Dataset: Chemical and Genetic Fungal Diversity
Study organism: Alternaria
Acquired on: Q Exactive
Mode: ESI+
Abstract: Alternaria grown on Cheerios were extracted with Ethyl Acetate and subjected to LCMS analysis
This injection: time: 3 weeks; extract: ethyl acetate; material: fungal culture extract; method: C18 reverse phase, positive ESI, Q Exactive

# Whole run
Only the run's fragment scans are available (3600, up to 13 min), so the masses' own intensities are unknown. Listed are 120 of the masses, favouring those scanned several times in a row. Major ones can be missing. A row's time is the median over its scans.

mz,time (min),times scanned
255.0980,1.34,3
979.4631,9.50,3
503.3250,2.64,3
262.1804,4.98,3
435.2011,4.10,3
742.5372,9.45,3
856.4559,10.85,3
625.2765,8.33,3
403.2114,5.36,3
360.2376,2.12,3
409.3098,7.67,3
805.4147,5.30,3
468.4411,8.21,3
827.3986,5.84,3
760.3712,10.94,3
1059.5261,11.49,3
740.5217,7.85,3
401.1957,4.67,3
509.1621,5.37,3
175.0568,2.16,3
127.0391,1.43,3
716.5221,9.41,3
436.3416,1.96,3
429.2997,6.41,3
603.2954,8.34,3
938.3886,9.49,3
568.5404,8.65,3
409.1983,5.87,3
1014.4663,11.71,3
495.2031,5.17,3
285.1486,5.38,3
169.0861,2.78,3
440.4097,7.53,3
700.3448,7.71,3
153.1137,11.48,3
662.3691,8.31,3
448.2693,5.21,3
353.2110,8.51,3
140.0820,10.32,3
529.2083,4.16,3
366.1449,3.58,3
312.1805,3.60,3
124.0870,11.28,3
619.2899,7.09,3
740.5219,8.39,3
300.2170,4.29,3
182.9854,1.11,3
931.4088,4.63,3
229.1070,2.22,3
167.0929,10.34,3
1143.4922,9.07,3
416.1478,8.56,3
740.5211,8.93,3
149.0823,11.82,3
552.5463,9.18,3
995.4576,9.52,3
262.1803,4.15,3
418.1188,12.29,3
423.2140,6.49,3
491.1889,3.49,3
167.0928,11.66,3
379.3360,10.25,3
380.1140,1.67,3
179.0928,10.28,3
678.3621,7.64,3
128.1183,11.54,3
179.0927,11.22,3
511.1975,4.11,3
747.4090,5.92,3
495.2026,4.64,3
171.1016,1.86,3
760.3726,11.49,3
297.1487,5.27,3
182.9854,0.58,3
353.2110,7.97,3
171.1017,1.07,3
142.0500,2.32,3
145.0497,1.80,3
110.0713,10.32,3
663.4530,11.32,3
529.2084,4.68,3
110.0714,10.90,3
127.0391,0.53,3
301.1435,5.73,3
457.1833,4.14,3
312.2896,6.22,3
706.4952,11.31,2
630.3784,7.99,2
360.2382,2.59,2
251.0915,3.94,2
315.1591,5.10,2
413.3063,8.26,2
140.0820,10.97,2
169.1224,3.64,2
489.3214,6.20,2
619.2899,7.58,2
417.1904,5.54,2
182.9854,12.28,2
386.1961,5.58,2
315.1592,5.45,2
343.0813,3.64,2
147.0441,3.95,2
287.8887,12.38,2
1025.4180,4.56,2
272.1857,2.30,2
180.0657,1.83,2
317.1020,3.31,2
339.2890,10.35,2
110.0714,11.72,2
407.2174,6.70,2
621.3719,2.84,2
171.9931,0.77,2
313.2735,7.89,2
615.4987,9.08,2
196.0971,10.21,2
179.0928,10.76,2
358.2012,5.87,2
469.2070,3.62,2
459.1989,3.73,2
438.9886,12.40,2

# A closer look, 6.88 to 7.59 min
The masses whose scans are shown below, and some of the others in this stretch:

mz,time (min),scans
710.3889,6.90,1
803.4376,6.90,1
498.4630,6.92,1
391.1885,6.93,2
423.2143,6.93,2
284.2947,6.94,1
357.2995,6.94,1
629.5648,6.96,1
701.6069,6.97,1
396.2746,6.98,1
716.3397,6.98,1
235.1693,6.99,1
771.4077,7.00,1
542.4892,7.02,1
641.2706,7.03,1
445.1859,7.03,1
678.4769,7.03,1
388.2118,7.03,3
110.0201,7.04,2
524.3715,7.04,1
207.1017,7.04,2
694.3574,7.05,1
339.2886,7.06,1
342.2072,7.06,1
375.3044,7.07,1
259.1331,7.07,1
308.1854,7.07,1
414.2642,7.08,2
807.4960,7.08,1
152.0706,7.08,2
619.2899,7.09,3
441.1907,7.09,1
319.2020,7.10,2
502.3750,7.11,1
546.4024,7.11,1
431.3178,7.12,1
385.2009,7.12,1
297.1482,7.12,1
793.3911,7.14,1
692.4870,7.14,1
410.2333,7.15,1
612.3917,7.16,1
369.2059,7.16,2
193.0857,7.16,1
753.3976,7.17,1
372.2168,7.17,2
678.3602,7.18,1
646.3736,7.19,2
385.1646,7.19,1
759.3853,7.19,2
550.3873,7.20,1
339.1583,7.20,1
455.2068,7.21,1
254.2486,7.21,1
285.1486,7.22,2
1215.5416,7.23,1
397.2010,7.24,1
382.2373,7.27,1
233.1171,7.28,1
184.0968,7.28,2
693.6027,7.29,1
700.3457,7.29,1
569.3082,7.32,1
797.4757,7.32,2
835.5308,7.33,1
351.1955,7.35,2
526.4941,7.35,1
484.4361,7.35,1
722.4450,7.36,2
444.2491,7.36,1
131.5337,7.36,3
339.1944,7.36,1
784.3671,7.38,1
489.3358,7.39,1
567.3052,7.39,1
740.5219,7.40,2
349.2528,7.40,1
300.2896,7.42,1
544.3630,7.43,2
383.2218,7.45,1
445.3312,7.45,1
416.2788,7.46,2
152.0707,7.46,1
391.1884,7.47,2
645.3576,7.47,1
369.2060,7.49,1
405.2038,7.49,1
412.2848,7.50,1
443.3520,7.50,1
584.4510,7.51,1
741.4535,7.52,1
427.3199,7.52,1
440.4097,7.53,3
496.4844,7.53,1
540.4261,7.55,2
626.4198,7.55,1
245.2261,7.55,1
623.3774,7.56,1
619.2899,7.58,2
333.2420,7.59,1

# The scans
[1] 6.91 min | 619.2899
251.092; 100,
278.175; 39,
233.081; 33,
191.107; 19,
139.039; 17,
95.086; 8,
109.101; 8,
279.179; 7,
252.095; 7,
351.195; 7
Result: Fragments with one fitting formula: 139.039 C7H7O3+, 109.101 C8H13+, 95.086 C7H11+. Formula: undetermined. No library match.

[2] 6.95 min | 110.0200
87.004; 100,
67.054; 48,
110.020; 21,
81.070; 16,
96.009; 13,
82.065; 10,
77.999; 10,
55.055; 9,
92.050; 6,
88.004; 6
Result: Formula: undetermined. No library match.

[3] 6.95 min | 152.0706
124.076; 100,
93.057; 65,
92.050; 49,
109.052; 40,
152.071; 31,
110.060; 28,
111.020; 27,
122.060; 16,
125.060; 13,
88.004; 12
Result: Composition C8H10NO2+; not identified further. Class: Benzene and substituted derivatives.
Peak formulas, by exact mass:
  92.050 = C6H6N+ loss of C2H4O2
  93.057 = C6H7N+•
  109.052 = C6H7NO+•
  110.060 = C6H8NO+ loss of C2H2O
  122.060 = C7H8NO+ loss of CH2O
  124.076 = C7H10NO+ loss of CO
  125.060 = C7H9O2+ loss of HCN
  152.071 = C8H10NO2+ (precursor)

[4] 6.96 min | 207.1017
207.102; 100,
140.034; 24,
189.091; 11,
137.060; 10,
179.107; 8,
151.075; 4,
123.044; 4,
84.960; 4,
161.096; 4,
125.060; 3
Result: Composition C12H15O3+; not identified further.
Peak formulas, by exact mass:
  123.044 = C7H7O2+ loss of C5H8O
  125.060 = C7H9O2+ loss of C5H6O
  137.060 = C8H9O2+ loss of C4H6O
  151.075 = C9H11O2+ loss of C3H4O
  161.096 = C11H13O+ loss of CH2O2
  179.107 = C11H15O2+ loss of CO
  189.091 = C12H13O2+ loss of H2O
  207.102 = C12H15O3+ (precursor)

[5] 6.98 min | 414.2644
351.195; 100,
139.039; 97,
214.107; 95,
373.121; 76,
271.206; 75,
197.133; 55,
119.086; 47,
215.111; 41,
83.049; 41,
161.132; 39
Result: Ion formula probably C25H36NO4+.
Peak formulas, by exact mass:
  83.049 = C5H7O+
  119.086 = C9H11+
  139.039 = C7H7O3+
  161.132 = C12H17+
  197.133 = C15H17+
  214.107 = C10H16NO4+
  271.206 = C19H27O+
  351.195 = C23H27O3+
Structure candidates for C25H32O4 [M+NH4]+, most likely first:
  Melengestrol acetate, C=C1CC2C3C=C(C)C4=CC(=O)CCC4(C)C3CCC2(C)C1(OC(C)=O)C(C)=O (0.21)
  not listed (0.79)

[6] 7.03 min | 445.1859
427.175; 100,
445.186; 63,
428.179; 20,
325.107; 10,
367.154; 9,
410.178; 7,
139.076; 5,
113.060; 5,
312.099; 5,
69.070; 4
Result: Composition C24H29O8+; not identified further.
Peak formulas, by exact mass:
  69.070 = C5H9+
  113.060 = C6H9O2+
  139.076 = C8H11O2+
  325.107 = C19H17O5+
  367.154 = C22H23O5+ loss of C2H6O3
  427.175 = C24H27O7+ loss of H2O
  445.186 = C24H29O8+ (precursor)

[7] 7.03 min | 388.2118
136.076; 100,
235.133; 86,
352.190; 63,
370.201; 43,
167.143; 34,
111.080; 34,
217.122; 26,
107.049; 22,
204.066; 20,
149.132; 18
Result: Composition C22H30NO5+; not identified further.
Peak formulas, by exact mass:
  107.049 = C7H7O+
  111.080 = C7H11O+
  136.076 = C8H10NO+
  149.132 = C11H17+
  167.143 = C11H19O+
  204.066 = C11H10NO3+
  217.122 = C14H17O2+
  235.133 = C14H19O3+
  352.190 = C22H26NO3+ loss of 2 H2O
  370.201 = C22H28NO4+ loss of H2O

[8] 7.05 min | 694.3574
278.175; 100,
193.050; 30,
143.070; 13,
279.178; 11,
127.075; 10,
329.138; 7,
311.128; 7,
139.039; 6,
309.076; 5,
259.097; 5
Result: Fragments with one fitting formula: 143.070 C7H11O3+, 139.039 C7H7O3+, 127.075 C7H11O2+. Tentative formulas, best first: C39H52NO10+, score 0.25. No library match.

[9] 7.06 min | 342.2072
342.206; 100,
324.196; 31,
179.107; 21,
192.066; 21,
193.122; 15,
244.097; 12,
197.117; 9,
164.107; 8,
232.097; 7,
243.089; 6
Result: Composition C21H28NO3+; not identified further.
Peak formulas, by exact mass:
  164.107 = C10H14NO+
  179.107 = C11H15O2+
  192.066 = C10H10NO3+
  193.122 = C12H17O2+
  197.117 = C11H17O3+
  232.097 = C13H14NO3+
  243.089 = C14H13NO3+•
  244.097 = C14H14NO3+ loss of C7H14
  324.196 = C21H26NO2+ loss of H2O
  342.206 = C21H28NO3+ (precursor)

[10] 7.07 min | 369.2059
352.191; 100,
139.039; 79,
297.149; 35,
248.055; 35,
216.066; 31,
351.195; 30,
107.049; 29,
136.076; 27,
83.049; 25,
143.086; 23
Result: C23H29O4+; most likely C23H28O4 as [M+H]+. No structure assigned.
Peak formulas, by exact mass:
  83.049 = C5H7O+
  107.049 = C7H7O+
  139.039 = C7H7O3+
  143.086 = C11H11+
  297.149 = C19H21O3+ loss of C4H8O
  351.195 = C23H27O3+ loss of H2O

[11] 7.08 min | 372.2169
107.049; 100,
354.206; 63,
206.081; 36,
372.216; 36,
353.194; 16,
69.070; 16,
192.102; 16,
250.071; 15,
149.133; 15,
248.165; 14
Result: Composition C22H30NO4+; not identified further.
Peak formulas, by exact mass:
  69.070 = C5H9+
  107.049 = C7H7O+
  149.133 = C11H17+
  192.102 = C11H14NO2+
  206.081 = C11H12NO3+
  248.165 = C15H22NO2+
  354.206 = C22H28NO3+ loss of H2O
  372.216 = C22H30NO4+ (precursor)

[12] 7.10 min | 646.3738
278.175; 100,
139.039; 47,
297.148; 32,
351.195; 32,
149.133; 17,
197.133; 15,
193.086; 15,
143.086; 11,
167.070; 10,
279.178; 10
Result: Tentative formulas, best first: C39H52NO7+, score 0.55. Top candidate: [M+H]+ of C39H51NO7. Under C39H52NO7+: assigned product ions: 351.195 C23H27O3+, 297.148 C19H21O3+, 278.175 C16H24NO3+, 197.133 C15H17+, 193.086 C11H13O3+, 167.070 C9H11O3+, 149.133 C11H17+, 143.086 C11H11+, 139.039 C7H7O3+. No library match.

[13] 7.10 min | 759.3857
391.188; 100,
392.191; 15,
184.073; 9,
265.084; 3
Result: C46H56NaO8+; most likely C23H28O4 as [2M+Na]+. No structure assigned. Another ion of the same compound would help confirm this.
Peak formulas, by exact mass:
  391.188 = C23H28NaO4+

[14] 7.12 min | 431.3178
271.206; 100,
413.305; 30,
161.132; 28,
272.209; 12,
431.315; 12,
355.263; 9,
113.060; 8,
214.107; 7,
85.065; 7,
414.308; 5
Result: C27H43O4+; most likely C27H42O4 as [M+H]+. No structure assigned. Class: Steroids and steroid derivatives.
Peak formulas, by exact mass:
  85.065 = C5H9O+
  113.060 = C6H9O2+
  161.132 = C12H17+
  271.206 = C19H27O+
  355.263 = C24H35O2+ loss of C3H8O2
  413.305 = C27H41O3+ loss of H2O
  431.315 = C27H43O4+ (precursor)

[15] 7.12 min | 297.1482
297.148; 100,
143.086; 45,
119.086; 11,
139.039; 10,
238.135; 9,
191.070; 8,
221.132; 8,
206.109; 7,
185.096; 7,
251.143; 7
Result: Composition C19H21O3+; not identified further.
Peak formulas, by exact mass:
  119.086 = C9H11+
  139.039 = C7H7O3+
  143.086 = C11H11+
  185.096 = C13H13O+
  191.070 = C11H11O3+
  206.109 = C16H14+•
  221.132 = C17H17+ loss of C2H4O3
  238.135 = C17H18O+•
  251.143 = C18H19O+ loss of CH2O2
  297.148 = C19H21O3+ (precursor)

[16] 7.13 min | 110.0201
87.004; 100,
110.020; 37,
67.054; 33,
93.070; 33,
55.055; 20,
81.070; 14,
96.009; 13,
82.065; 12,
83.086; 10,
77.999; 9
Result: Likely inorganic or metal-containing ion. This scan alone may not settle the call.

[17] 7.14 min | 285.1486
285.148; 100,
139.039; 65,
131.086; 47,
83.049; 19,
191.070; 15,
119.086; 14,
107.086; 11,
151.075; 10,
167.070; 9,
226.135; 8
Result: Composition C18H21O3+; not identified further.
Peak formulas, by exact mass:
  83.049 = C5H7O+
  107.086 = C8H11+
  119.086 = C9H11+
  131.086 = C10H11+
  139.039 = C7H7O3+
  151.075 = C9H11O2+
  167.070 = C9H11O3+
  191.070 = C11H11O3+ loss of C7H10
  226.135 = C16H18O+•
  285.148 = C18H21O3+ (precursor)

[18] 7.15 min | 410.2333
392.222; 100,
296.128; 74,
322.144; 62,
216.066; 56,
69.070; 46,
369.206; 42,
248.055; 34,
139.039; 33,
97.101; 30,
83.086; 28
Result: Ion formula probably C25H32NO4+.
Peak formulas, by exact mass:
  69.070 = C5H9+
  83.086 = C6H11+
  97.101 = C7H13+
  139.039 = C7H7O3+
  216.066 = C12H10NO3+
  296.128 = C18H18NO3+
  322.144 = C20H20NO3+ loss of C5H12O
  369.206 = C23H29O4+ loss of C2H3N
  392.222 = C25H30NO3+ loss of H2O

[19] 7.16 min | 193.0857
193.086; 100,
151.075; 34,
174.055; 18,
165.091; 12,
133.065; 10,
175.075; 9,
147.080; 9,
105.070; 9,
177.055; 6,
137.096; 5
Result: Composition C11H13O3+; not identified further.
Peak formulas, by exact mass:
  105.070 = C8H9+ loss of C3H4O3
  133.065 = C9H9O+ loss of C2H4O2
  137.096 = C9H13O+ loss of C2O2
  147.080 = C10H11O+ loss of CH2O2
  151.075 = C9H11O2+ loss of C2H2O
  165.091 = C10H13O2+ loss of CO
  175.075 = C11H11O2+ loss of H2O
  177.055 = C10H9O3+ loss of CH4
  193.086 = C11H13O3+ (precursor)

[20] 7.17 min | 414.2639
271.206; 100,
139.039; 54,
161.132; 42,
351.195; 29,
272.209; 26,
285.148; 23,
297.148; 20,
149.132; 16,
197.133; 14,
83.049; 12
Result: Ion formula probably C25H36NO4+.
Peak formulas, by exact mass:
  83.049 = C5H7O+
  139.039 = C7H7O3+
  149.132 = C11H17+
  161.132 = C12H17+
  197.133 = C15H17+
  271.206 = C19H27O+
  285.148 = C18H21O3+
  297.148 = C19H21O3+
  351.195 = C23H27O3+

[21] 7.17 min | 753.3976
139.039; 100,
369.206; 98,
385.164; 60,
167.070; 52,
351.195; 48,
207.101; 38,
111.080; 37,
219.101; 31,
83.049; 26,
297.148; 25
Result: Fragments with one fitting formula: 139.039 C7H7O3+, 111.080 C7H11O+, 83.049 C5H7O+. Formula: undetermined. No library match.

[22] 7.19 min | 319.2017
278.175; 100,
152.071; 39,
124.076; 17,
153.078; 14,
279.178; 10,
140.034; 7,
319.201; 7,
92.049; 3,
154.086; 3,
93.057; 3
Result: Composition C18H27N2O3+; not identified further. Another ion of the same compound would help confirm this.
Peak formulas, by exact mass:
  124.076 = C7H10NO+
  140.034 = C6H6NO3+
  152.071 = C8H10NO2+
  153.078 = C8H11NO2+•
  278.175 = C16H24NO3+ loss of C2H3N
  319.201 = C18H27N2O3+ (precursor)

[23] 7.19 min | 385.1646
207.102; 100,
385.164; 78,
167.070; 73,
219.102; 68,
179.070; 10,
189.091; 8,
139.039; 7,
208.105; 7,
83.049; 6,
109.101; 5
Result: Ion formula probably C22H25O6+.
Peak formulas, by exact mass:
  83.049 = C5H7O+
  109.101 = C8H13+
  139.039 = C7H7O3+
  167.070 = C9H11O3+
  179.070 = C10H11O3+
  189.091 = C12H13O2+
  207.102 = C12H15O3+
  219.102 = C13H15O3+
  385.164 = C22H25O6+ (precursor)

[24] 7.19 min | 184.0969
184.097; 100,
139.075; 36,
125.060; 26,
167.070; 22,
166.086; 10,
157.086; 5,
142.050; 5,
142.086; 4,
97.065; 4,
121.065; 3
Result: C9H14NO3+; most likely C9H13NO3 as [M+H]+. No structure assigned.
Peak formulas, by exact mass:
  97.065 = C6H9O+ loss of C3H5NO2
  121.065 = C8H9O+ loss of CH5NO2
  125.060 = C7H9O2+ loss of C2H5NO
  139.075 = C8H11O2+ loss of CH3NO
  142.050 = C6H8NO3+ loss of C3H6
  142.086 = C7H12NO2+ loss of C2H2O
  157.086 = C8H13O3+ loss of HCN
  166.086 = C9H12NO2+ loss of H2O
  167.070 = C9H11O3+ loss of NH3
  184.097 = C9H14NO3+ (precursor)
Structure candidates for C9H13NO3 [M+H]+, most likely first:
  3-Aipta, CC(=O)C1=C(O)C(C(C)C)NC1=O (0.15)
  not listed (0.85)

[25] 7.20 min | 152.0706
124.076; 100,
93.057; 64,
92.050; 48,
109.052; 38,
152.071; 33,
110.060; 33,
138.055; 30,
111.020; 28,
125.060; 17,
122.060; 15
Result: Composition C8H10NO2+; not identified further. Class: Benzene and substituted derivatives.
Peak formulas, by exact mass:
  92.050 = C6H6N+ loss of C2H4O2
  93.057 = C6H7N+•
  109.052 = C6H7NO+•
  110.060 = C6H8NO+ loss of C2H2O
  122.060 = C7H8NO+ loss of CH2O
  124.076 = C7H10NO+ loss of CO
  125.060 = C7H9O2+ loss of HCN
  138.055 = C7H8NO2+ loss of CH2
  152.071 = C8H10NO2+ (precursor)

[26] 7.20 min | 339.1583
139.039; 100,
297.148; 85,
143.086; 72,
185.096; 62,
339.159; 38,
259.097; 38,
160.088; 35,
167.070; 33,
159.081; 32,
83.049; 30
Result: Ion formula probably C21H23O4+.
Peak formulas, by exact mass:
  83.049 = C5H7O+
  139.039 = C7H7O3+
  143.086 = C11H11+
  159.081 = C11H11O+
  160.088 = C11H12O+•
  167.070 = C9H11O3+
  185.096 = C13H13O+
  259.097 = C15H15O4+ loss of C6H8
  297.148 = C19H21O3+ loss of C2H2O
  339.159 = C21H23O4+ (precursor)

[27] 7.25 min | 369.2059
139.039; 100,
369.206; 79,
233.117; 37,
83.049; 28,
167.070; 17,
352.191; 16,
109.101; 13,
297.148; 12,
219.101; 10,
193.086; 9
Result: Composition C23H29O4+; not identified further.
Peak formulas, by exact mass:
  83.049 = C5H7O+
  109.101 = C8H13+
  139.039 = C7H7O3+
  167.070 = C9H11O3+
  193.086 = C11H13O3+
  219.101 = C13H15O3+
  233.117 = C14H17O3+
  297.148 = C19H21O3+ loss of C4H8O
  369.206 = C23H29O4+ (precursor)

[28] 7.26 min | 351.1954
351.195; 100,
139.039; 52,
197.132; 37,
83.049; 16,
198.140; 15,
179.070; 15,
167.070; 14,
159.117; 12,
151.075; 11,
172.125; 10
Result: Ion formula probably C23H27O3+.
Peak formulas, by exact mass:
  83.049 = C5H7O+
  139.039 = C7H7O3+
  151.075 = C9H11O2+
  159.117 = C12H15+
  167.070 = C9H11O3+
  172.125 = C13H16+•
  179.070 = C10H11O3+
  197.132 = C15H17+
  198.140 = C15H18+•
  351.195 = C23H27O3+ (precursor)

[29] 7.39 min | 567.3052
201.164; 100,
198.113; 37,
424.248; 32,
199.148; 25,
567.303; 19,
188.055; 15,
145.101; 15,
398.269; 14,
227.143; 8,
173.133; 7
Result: Ion formula probably C32H43N2O7+.
Peak formulas, by exact mass:
  145.101 = C11H13+
  173.133 = C13H17+
  188.055 = C7H10NO5+
  198.113 = C10H16NO3+
  199.148 = C15H19+
  201.164 = C15H21+
  227.143 = C16H19O+
  398.269 = C25H36NO3+
  424.248 = C26H34NO4+
  567.303 = C32H43N2O7+ (precursor)

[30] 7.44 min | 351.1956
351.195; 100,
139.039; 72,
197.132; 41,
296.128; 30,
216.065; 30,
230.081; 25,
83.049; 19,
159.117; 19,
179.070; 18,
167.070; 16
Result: Ion formula probably C23H27O3+.
Peak formulas, by exact mass:
  83.049 = C5H7O+
  139.039 = C7H7O3+
  159.117 = C12H15+
  167.070 = C9H11O3+
  179.070 = C10H11O3+
  197.132 = C15H17+
  351.195 = C23H27O3+ (precursor)

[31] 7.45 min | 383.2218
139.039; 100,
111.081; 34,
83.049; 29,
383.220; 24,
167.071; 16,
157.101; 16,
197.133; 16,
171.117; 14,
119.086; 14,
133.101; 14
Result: Ion formula probably C24H31O4+.
Peak formulas, by exact mass:
  83.049 = C5H7O+
  111.081 = C7H11O+
  119.086 = C9H11+
  133.101 = C10H13+
  139.039 = C7H7O3+
  157.101 = C12H13+
  167.071 = C9H11O3+
  171.117 = C13H15+
  197.133 = C15H17+
  383.220 = C24H31O4+ (precursor)

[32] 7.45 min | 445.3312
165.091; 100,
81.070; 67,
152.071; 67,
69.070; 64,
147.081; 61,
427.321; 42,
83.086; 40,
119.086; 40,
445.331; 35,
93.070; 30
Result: [M+H]+ of C28H44O4; a weak lead is CC(C)C(C)C=CC(C)C1CCC(C2=CC3OC34CC(O)CCC4(C)C2=O)C1(C)CCO or something close to it.
Peak formulas, by exact mass:
  69.070 = C5H9+
  81.070 = C6H9+
  83.086 = C6H11+
  93.070 = C7H9+
  119.086 = C9H11+
  147.081 = C10H11O+
  165.091 = C10H13O2+
  427.321 = C28H43O3+ loss of H2O
  445.331 = C28H45O4+ (precursor)
Structure candidates for C28H44O4 [M+H]+, most likely first:
  CC(C)C(C)C=CC(C)C1CCC(C2=CC3OC34CC(O)CCC4(C)C2=O)C1(C)CCO (0.12)
  not listed (0.88)

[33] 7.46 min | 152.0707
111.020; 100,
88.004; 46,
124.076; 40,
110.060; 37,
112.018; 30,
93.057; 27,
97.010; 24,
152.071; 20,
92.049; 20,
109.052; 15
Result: Ion formula probably C8H10NO2+. Much of the strong signal is not assigned to this ion.

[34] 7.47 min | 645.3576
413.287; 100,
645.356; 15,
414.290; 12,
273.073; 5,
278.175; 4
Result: Formula: undetermined. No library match.

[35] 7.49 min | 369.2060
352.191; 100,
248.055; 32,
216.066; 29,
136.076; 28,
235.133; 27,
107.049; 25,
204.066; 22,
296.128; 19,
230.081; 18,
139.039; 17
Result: Fragments with one fitting formula: 139.039 C7H7O3+, 136.076 C8H10NO+, 107.049 C7H7O+. Often a marker: 136.076 (tyrosine immonium); isomers are possible. Formula: undetermined. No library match.

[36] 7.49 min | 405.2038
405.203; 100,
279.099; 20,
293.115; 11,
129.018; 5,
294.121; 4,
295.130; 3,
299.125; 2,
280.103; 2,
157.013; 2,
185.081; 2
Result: C24H30NaO4+; most likely C24H30O4 as [M+Na]+. No structure assigned.
Peak formulas, by exact mass:
  129.018 = C5H5O4+
  185.081 = C9H13O4+
  279.099 = C16H16NaO3+
  293.115 = C17H18NaO3+
  295.130 = C17H20NaO3+
  299.125 = C16H20NaO4+
  405.203 = C24H30NaO4+ (precursor)

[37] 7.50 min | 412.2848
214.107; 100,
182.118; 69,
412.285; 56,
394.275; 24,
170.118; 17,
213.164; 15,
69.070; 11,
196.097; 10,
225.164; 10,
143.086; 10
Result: Composition C26H38NO3+; not identified further. Class: Prenol lipids.
Peak formulas, by exact mass:
  69.070 = C5H9+
  143.086 = C11H11+
  170.118 = C9H16NO2+
  182.118 = C10H16NO2+
  196.097 = C10H14NO3+
  213.164 = C16H21+
  225.164 = C17H21+
  394.275 = C26H36NO2+ loss of H2O
  412.285 = C26H38NO3+ (precursor)

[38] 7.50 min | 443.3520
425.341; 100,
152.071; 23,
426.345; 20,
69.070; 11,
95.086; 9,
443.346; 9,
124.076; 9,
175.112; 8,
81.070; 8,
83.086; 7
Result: Composition C29H47O3+; not identified further. Class: Steroids and steroid derivatives.
Peak formulas, by exact mass:
  69.070 = C5H9+
  81.070 = C6H9+
  83.086 = C6H11+
  95.086 = C7H11+
  175.112 = C12H15O+
  425.341 = C29H45O2+ loss of H2O

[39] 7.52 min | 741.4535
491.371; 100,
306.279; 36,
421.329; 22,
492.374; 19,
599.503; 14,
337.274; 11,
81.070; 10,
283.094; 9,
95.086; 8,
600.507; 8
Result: Fragments with one fitting formula: 95.086 C7H11+, 81.070 C6H9+. Formula: undetermined. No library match.

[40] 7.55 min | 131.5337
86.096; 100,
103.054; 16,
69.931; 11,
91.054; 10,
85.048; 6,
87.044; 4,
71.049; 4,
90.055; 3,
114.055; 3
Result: Formula: undetermined. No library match.

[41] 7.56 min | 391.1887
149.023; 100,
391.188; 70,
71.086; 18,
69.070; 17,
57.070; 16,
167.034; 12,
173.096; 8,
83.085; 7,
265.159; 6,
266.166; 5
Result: Ion formula probably C23H28NaO4+. Another ion of the same compound would help confirm this.
Peak formulas, by exact mass:
  57.070 = C4H9+
  69.070 = C5H9+
  71.086 = C5H11+
  83.085 = C6H11+
  149.023 = C8H5O3+
  167.034 = C8H7O4+
  173.096 = C12H13O+
  265.159 = C19H21O+
  391.188 = C23H28NaO4+ (precursor)

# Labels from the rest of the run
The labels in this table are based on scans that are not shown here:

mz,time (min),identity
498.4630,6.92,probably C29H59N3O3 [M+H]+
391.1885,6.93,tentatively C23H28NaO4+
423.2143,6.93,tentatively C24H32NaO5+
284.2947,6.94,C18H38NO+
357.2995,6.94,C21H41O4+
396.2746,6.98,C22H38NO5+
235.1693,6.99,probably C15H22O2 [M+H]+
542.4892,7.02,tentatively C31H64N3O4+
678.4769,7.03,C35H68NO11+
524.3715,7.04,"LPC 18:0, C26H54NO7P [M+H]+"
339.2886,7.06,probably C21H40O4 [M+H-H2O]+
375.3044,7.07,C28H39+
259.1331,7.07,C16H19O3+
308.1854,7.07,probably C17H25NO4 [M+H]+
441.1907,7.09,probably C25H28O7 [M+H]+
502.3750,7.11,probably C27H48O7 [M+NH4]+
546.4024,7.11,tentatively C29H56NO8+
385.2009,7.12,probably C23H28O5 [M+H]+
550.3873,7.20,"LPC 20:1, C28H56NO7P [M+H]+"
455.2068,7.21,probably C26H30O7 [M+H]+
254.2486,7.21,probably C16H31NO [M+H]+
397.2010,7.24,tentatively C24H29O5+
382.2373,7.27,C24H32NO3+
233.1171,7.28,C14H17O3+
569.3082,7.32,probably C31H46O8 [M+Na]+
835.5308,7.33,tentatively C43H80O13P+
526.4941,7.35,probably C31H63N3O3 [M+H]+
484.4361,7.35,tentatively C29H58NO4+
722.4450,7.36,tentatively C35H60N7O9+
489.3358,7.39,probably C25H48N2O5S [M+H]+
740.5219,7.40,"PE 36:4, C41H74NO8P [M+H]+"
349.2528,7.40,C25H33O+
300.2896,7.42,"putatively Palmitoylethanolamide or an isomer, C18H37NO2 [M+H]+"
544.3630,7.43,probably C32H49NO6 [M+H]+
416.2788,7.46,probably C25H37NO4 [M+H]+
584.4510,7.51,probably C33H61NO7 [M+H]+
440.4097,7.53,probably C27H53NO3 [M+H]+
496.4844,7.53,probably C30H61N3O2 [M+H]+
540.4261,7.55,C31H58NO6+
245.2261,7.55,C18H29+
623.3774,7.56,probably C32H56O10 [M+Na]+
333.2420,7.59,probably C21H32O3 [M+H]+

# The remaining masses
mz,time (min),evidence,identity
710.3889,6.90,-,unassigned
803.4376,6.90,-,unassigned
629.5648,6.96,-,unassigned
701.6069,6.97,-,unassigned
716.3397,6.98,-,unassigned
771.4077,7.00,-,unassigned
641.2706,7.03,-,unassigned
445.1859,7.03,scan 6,C24H29O8+
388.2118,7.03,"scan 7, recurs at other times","C22H30NO5+ (perhaps background, or a peak's tail)"
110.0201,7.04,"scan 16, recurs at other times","probably an inorganic or metal-containing ion (perhaps background, or a peak's tail)"
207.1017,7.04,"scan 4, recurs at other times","C12H15O3+ (perhaps background, or a peak's tail)"
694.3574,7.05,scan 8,unassigned
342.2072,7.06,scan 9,C21H28NO3+
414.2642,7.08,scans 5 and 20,tentatively C25H36NO4+
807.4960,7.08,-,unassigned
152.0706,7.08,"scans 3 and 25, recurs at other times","C8H10NO2+ (perhaps background, or a peak's tail)"
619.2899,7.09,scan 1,unassigned
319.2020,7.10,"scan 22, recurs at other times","probably C18H27N2O3+ (perhaps background, or a peak's tail)"
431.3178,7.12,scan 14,probably C27H42O4 [M+H]+
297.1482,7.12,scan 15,C19H21O3+
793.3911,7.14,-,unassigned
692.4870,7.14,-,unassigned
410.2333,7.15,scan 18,tentatively C25H32NO4+
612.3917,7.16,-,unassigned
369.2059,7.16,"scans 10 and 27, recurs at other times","probably C23H28O4 [M+H]+ (perhaps background, or a peak's tail)"
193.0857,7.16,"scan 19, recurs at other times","C11H13O3+ (perhaps background, or a peak's tail)"
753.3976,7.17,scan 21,unassigned
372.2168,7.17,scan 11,C22H30NO4+
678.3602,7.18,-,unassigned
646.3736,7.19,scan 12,unassigned
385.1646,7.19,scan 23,tentatively C22H25O6+
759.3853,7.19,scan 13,probably C23H28O4 [2M+Na]+
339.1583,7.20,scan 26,tentatively C21H23O4+
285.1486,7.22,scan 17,C18H21O3+
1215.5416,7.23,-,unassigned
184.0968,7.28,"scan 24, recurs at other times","probably C9H13NO3 [M+H]+ (perhaps background, or a peak's tail)"
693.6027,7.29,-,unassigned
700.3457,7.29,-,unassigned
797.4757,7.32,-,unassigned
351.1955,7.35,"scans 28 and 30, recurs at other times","tentatively C23H27O3+ (perhaps background, or a peak's tail)"
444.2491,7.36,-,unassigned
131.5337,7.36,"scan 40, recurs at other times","unassigned (perhaps background, or a peak's tail)"
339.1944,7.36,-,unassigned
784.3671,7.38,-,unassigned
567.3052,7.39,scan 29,tentatively C32H43N2O7+
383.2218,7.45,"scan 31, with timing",probably [M+H]+ of the molecule that gives 405.2038 (C24H30O4)
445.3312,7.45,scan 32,"tentatively CC(C)C(C)C=CC(C)C1CCC(C2=CC3OC34CC(O)CCC4(C)C2=O)C1(C)CCO or an isomer, C28H44O4 [M+H]+"
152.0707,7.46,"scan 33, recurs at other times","tentatively C8H10NO2+ (the spectrum may be mixed) (perhaps background, or a peak's tail)"
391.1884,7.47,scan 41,tentatively C23H28NaO4+
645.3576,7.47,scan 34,unassigned
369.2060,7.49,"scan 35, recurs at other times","unassigned (perhaps background, or a peak's tail)"
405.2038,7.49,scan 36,probably C24H30O4 [M+Na]+
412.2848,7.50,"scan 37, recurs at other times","C26H38NO3+ (perhaps background, or a peak's tail)"
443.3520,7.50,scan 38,C29H47O3+
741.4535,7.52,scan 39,unassigned
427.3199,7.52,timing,probably [M+H-H2O]+ of the molecule that gives 445.3312 (C28H44O4)
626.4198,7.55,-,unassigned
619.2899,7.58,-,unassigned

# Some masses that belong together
- At 7.45 min, 2 masses probably come from one molecule, tentatively CC(C)C(C)C=CC(C)C1CCC(C2=CC3OC34CC(O)CCC4(C)C2=O)C1(C)CCO or an isomer (C28H44O4): 445.3312 [M+H]+ and 427.3199 [M+H-H2O]+.
- At 7.49 min, 2 masses probably come from one molecule, C24H30O4: 405.2038 [M+Na]+ and 383.2218 [M+H]+.